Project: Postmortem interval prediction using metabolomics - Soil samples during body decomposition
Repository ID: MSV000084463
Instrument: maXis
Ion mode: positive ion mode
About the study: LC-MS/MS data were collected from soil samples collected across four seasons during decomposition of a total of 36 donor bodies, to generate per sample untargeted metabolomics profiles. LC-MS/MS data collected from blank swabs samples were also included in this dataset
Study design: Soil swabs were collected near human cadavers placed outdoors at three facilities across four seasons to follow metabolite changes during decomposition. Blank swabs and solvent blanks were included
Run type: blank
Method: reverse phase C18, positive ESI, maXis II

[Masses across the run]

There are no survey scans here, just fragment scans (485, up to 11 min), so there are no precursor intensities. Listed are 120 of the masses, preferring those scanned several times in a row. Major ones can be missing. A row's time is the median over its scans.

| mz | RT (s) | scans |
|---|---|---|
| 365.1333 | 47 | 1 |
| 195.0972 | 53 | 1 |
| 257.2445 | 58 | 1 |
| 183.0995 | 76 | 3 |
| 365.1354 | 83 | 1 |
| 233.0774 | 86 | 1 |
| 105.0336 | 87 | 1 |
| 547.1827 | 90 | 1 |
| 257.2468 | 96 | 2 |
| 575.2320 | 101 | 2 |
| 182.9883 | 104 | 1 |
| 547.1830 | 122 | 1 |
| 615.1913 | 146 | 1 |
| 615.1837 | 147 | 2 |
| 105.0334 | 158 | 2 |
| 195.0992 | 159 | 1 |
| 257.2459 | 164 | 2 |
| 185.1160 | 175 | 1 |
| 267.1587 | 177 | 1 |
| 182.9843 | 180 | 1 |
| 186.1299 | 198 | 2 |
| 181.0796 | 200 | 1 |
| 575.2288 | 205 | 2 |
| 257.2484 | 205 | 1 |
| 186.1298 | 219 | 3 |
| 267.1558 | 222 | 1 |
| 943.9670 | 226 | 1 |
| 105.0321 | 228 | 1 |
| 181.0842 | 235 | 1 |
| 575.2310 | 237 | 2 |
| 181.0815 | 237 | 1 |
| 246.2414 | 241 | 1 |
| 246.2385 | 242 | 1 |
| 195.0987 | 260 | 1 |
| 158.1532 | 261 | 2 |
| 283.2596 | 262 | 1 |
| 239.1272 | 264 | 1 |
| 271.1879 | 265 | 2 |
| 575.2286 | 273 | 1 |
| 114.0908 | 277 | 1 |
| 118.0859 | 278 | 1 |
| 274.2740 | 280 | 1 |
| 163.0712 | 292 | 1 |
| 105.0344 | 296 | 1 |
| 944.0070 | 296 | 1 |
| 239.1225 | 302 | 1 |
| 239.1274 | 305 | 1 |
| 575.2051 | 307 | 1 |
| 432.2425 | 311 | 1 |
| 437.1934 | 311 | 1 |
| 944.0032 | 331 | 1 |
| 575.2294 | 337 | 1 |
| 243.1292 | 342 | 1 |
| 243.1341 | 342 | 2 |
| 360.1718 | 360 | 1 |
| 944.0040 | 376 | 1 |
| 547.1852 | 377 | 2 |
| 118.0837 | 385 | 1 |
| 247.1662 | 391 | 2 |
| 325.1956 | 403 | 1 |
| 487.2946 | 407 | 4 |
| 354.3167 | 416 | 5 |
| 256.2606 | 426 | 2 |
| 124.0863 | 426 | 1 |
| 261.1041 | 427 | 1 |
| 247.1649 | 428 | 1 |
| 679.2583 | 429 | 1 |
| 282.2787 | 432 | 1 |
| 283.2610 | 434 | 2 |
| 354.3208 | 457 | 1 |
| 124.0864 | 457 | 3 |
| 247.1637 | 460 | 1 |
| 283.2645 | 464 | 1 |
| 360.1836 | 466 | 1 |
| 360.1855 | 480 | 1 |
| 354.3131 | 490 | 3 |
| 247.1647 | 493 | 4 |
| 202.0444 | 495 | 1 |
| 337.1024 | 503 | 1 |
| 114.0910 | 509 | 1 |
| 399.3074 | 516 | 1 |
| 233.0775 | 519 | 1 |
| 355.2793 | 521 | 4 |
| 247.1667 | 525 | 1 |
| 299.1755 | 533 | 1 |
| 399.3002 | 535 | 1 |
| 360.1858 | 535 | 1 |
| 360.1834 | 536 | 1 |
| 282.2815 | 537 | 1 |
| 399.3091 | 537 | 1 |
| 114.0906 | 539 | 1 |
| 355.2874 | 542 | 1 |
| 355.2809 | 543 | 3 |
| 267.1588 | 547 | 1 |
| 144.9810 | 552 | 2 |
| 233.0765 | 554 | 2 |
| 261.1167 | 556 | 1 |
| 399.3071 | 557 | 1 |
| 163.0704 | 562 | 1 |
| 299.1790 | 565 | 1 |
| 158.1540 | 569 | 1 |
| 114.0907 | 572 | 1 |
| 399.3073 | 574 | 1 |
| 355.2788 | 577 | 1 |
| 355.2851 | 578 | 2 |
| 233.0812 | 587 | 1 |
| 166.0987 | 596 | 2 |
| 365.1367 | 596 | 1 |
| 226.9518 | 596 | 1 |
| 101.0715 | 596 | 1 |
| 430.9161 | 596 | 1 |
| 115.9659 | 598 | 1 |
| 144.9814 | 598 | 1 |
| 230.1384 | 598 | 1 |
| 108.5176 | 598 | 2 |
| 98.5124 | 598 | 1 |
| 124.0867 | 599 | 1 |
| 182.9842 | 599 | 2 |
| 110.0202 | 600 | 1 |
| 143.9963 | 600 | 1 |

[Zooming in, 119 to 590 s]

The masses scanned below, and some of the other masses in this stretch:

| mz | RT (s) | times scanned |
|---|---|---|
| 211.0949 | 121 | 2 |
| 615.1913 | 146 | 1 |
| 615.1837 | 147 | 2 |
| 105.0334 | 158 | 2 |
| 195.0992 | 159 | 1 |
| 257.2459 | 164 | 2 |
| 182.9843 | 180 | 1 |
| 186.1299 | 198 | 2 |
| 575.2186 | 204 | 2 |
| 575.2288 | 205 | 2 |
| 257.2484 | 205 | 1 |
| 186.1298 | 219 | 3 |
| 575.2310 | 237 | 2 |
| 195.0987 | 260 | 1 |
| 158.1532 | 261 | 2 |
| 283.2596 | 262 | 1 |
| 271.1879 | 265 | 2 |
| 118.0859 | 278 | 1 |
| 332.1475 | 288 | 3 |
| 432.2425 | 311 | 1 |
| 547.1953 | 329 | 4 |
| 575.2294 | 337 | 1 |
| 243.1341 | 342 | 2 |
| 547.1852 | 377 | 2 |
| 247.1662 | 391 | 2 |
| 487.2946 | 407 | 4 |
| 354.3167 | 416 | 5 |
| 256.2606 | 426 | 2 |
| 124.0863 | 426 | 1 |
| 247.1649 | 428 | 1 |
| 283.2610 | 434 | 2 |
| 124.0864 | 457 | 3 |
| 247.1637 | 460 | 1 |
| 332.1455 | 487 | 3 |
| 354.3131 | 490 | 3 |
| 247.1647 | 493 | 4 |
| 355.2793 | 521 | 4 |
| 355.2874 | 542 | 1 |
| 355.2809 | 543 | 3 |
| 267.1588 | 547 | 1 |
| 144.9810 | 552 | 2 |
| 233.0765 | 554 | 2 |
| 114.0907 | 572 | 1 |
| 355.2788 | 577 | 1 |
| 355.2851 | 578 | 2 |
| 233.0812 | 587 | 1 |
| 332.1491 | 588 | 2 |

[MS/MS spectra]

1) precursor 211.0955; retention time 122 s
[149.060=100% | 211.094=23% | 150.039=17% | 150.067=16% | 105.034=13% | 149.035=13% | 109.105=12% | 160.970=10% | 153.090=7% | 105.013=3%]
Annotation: Likely formula C11H14O4 ([M+H]+, ion C11H15O4+). Likely class: Benzene and substituted derivatives.
Candidates for C11H14O4 [M+H]+, with the chance of each: 2-(2-Hydroxyethoxy)ethyl benzoate, O=C(OCCOCCO)c1ccccc1 0.57; none of these 0.43
Fragment ions: 211.094 C11H15O4+ (precursor); 153.090 C9H13O2+; 149.060 C9H9O2+; 105.034 C7H5O+

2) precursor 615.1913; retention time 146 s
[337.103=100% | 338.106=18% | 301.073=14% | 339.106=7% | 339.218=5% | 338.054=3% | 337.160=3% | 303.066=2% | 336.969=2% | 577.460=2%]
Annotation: Ranked ion formulas (unconfirmed): C27H35O16+ 0.46.

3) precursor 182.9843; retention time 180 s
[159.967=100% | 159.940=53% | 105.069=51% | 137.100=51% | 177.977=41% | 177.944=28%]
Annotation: Reads as inorganic or metal-containing ion. This scan alone may not settle the call.

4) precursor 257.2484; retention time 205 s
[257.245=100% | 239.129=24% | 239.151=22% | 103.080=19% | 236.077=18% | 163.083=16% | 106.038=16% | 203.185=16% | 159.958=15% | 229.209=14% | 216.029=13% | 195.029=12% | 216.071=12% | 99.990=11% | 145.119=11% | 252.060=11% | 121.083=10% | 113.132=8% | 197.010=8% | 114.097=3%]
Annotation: Tentative composition C16H33O2+. This scan alone may not settle the call. Much of the strong signal is not assigned to this ion.

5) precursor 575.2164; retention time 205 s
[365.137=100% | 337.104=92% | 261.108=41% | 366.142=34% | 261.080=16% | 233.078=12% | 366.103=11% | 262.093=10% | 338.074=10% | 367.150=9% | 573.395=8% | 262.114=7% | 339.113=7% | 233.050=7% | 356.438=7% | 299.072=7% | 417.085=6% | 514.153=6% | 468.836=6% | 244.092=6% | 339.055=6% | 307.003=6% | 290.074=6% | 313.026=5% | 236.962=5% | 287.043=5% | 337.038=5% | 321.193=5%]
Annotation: Likely formula C31H36O9 ([M+Na]+, ion C31H36NaO9+). This scan alone may not settle the call.
Fragment ions: 321.193 C15H29O7+; 287.043 C11H11O9+; 261.108 C13H18NaO4+; 233.078 C11H14NaO4+

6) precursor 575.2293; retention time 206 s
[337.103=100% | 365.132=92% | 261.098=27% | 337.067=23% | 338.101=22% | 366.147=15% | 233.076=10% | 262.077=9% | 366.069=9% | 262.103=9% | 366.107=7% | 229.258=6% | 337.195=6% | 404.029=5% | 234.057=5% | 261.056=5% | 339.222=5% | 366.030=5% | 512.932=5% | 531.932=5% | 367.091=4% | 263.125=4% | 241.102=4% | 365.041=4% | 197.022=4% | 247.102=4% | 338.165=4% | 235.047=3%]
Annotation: Likely formula C31H36O9 ([M+Na]+, ion C31H36NaO9+). This scan alone may not settle the call.
Fragment ions: 367.091 C22H16NaO4+; 365.132 C20H22NaO5+; 337.103 C18H18NaO5+; 261.098 C11H17O7+; 233.076 C11H14NaO4+

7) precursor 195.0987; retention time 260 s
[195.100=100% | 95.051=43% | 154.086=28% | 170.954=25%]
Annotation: Tentative composition C11H15O3+. This scan alone may not settle the call.

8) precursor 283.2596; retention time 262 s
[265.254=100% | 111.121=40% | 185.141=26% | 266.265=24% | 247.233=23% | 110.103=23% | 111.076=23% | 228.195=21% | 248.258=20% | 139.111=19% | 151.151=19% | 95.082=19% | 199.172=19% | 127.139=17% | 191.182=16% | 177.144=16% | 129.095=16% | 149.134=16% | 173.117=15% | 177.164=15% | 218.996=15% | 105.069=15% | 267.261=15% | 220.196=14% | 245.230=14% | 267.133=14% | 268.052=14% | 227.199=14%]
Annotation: Tentative composition C18H35O2+. This scan alone may not settle the call. Much of the strong signal is not assigned to this ion.

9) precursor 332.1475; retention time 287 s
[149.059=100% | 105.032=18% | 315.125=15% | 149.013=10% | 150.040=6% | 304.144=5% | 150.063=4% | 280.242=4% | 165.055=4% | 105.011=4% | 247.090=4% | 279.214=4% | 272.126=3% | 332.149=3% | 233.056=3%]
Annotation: Diethylene glycol dibenzoate, O=C(OCCOCCOC(=O)c1ccccc1)c1ccccc1; C18H18O5, [M+NH4]+. No standard was run. Likely class: Benzene and substituted derivatives.
Candidates for C18H18O5 [M+NH4]+, with the chance of each: Diethylene glycol dibenzoate, O=C(OCCOCCOC(=O)c1ccccc1)c1ccccc1 0.93; none of these 0.07
Fragment ions: 332.149 C18H22NO5+ (precursor); 315.125 C18H19O5+; 150.040 C4H8NO5+; 149.059 C9H9O2+ (piece *CCOC(=O)c1ccccc1); 105.032 C7H5O+ benzoyl

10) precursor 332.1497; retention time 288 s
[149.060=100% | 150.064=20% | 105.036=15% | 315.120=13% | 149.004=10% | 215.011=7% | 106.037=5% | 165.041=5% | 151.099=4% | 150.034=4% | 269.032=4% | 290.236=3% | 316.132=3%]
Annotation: Diethylene glycol dibenzoate, O=C(OCCOCCOC(=O)c1ccccc1)c1ccccc1; C18H18O5, [M+NH4]+. No standard was run. Likely class: Benzene and substituted derivatives.
Candidates for C18H18O5 [M+NH4]+, with the chance of each: Diethylene glycol dibenzoate, O=C(OCCOCCOC(=O)c1ccccc1)c1ccccc1 0.94; none of these 0.06
Fragment ions: 315.120 C18H19O5+; 149.060 C9H9O2+ (piece *CCOC(=O)c1ccccc1)

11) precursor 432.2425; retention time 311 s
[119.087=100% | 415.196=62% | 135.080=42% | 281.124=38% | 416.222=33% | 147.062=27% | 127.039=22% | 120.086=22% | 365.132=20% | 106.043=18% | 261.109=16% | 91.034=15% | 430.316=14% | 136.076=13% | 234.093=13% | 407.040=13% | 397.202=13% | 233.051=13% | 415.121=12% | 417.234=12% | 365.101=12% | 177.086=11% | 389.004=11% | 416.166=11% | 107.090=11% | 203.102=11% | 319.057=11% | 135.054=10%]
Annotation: Tentative composition C24H35ClN3O2+. Another ion of the same compound would help confirm this. Much of the strong signal is not assigned to this ion.

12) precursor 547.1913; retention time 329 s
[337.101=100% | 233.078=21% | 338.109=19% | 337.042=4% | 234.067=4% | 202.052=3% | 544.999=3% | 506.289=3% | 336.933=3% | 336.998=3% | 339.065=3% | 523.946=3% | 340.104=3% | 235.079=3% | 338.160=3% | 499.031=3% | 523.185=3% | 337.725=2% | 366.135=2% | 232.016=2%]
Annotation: Ranked ion formulas (unconfirmed): C26H31N2O11+ 0.10.

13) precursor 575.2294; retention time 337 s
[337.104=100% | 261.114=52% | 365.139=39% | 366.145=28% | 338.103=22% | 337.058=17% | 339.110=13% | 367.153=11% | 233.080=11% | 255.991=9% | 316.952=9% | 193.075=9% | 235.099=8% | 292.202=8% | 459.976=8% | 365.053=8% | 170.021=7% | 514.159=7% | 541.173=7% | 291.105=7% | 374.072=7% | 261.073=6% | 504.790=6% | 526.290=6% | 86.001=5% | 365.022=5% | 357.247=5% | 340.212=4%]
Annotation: Tentative composition C31H36NaO9+. This scan alone may not settle the call.
Fragment ions: 337.058 C15H13O9+; 261.114 C15H17O4+; 235.099 C13H15O4+

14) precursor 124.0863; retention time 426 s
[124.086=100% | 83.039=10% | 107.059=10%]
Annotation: Tentative composition C6H10N3+. Possibly formed in the source.
Fragment ions: 124.086 C6H10N3+ (precursor); 107.059 C6H7N2+

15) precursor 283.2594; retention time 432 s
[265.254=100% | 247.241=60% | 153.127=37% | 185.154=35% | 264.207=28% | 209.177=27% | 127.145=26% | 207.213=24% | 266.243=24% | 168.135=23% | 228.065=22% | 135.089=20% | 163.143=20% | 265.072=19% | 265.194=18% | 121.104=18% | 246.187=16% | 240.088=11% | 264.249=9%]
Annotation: Tentative composition C18H35O2+.

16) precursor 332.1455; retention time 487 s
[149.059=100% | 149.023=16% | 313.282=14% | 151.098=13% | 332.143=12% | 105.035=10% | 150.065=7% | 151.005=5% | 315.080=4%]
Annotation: Diethylene glycol dibenzoate, O=C(OCCOCCOC(=O)c1ccccc1)c1ccccc1; C18H18O5, [M+NH4]+. No standard was run. Likely class: Benzene and substituted derivatives.
Candidates for C18H18O5 [M+NH4]+, with the chance of each: Diethylene glycol dibenzoate, O=C(OCCOCCOC(=O)c1ccccc1)c1ccccc1 0.94; none of these 0.06
Fragment ions: 151.098 C6H15O4+; 149.059 C9H9O2+ (piece *CCOC(=O)c1ccccc1); 149.023 C8H5O3+; 105.035 C7H5O+ benzoyl

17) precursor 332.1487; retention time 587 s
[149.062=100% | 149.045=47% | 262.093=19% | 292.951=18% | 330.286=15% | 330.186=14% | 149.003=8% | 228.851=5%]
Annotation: Composition C18H22NO5+; not identified further. This scan alone may not settle the call. Much of the strong signal is not assigned to this ion.

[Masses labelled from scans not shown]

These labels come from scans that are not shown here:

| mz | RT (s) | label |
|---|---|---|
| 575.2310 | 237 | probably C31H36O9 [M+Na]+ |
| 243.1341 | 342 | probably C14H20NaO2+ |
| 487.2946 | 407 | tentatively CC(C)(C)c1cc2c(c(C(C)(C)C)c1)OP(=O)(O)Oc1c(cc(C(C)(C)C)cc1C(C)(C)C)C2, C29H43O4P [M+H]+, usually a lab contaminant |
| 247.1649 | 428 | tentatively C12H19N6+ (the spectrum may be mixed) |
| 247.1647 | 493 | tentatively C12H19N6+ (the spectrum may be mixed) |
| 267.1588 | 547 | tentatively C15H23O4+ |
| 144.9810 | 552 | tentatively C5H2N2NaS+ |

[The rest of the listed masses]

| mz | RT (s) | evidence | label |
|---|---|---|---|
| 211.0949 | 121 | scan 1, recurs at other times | probably C11H14O4 [M+H]+ (perhaps background, or a peak's tail) |
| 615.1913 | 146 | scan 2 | not assigned |
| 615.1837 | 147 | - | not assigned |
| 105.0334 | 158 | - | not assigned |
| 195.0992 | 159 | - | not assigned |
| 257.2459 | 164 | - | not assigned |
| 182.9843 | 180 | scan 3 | probably an inorganic or metal-containing ion |
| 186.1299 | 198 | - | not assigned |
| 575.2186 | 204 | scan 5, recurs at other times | probably C31H36O9 [M+Na]+ (perhaps background, or a peak's tail) |
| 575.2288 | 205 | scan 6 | probably C31H36O9 [M+Na]+ |
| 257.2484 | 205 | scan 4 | tentatively C16H33O2+ (the spectrum may be mixed) |
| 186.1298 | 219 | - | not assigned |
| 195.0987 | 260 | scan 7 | tentatively C11H15O3+ |
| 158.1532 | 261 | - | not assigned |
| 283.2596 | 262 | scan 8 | tentatively C18H35O2+ (the spectrum may be mixed) |
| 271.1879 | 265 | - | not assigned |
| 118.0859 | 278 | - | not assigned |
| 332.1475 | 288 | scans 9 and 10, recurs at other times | Diethylene glycol dibenzoate, C18H18O5 [M+NH4]+, usually a lab contaminant (perhaps background, or a peak's tail) |
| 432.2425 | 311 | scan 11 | tentatively C24H35ClN3O2+ (the spectrum may be mixed) |
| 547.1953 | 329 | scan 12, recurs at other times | not assigned (perhaps background, or a peak's tail) |
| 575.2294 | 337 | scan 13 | tentatively C31H36NaO9+ |
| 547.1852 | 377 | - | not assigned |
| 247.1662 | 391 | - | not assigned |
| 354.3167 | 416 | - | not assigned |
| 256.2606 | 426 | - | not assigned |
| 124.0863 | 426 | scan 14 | tentatively C6H10N3+ |
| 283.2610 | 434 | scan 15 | tentatively C18H35O2+ |
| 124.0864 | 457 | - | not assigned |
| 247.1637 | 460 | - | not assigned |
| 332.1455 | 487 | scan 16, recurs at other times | Diethylene glycol dibenzoate, C18H18O5 [M+NH4]+, usually a lab contaminant (perhaps background, or a peak's tail) |
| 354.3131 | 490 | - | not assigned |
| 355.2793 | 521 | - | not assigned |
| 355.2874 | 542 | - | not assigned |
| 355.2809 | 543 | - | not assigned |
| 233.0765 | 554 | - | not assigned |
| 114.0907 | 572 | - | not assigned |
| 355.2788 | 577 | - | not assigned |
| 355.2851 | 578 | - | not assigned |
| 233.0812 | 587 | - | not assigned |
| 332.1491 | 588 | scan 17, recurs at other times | probably C18H22NO5+ (the spectrum may be mixed) (perhaps background, or a peak's tail) |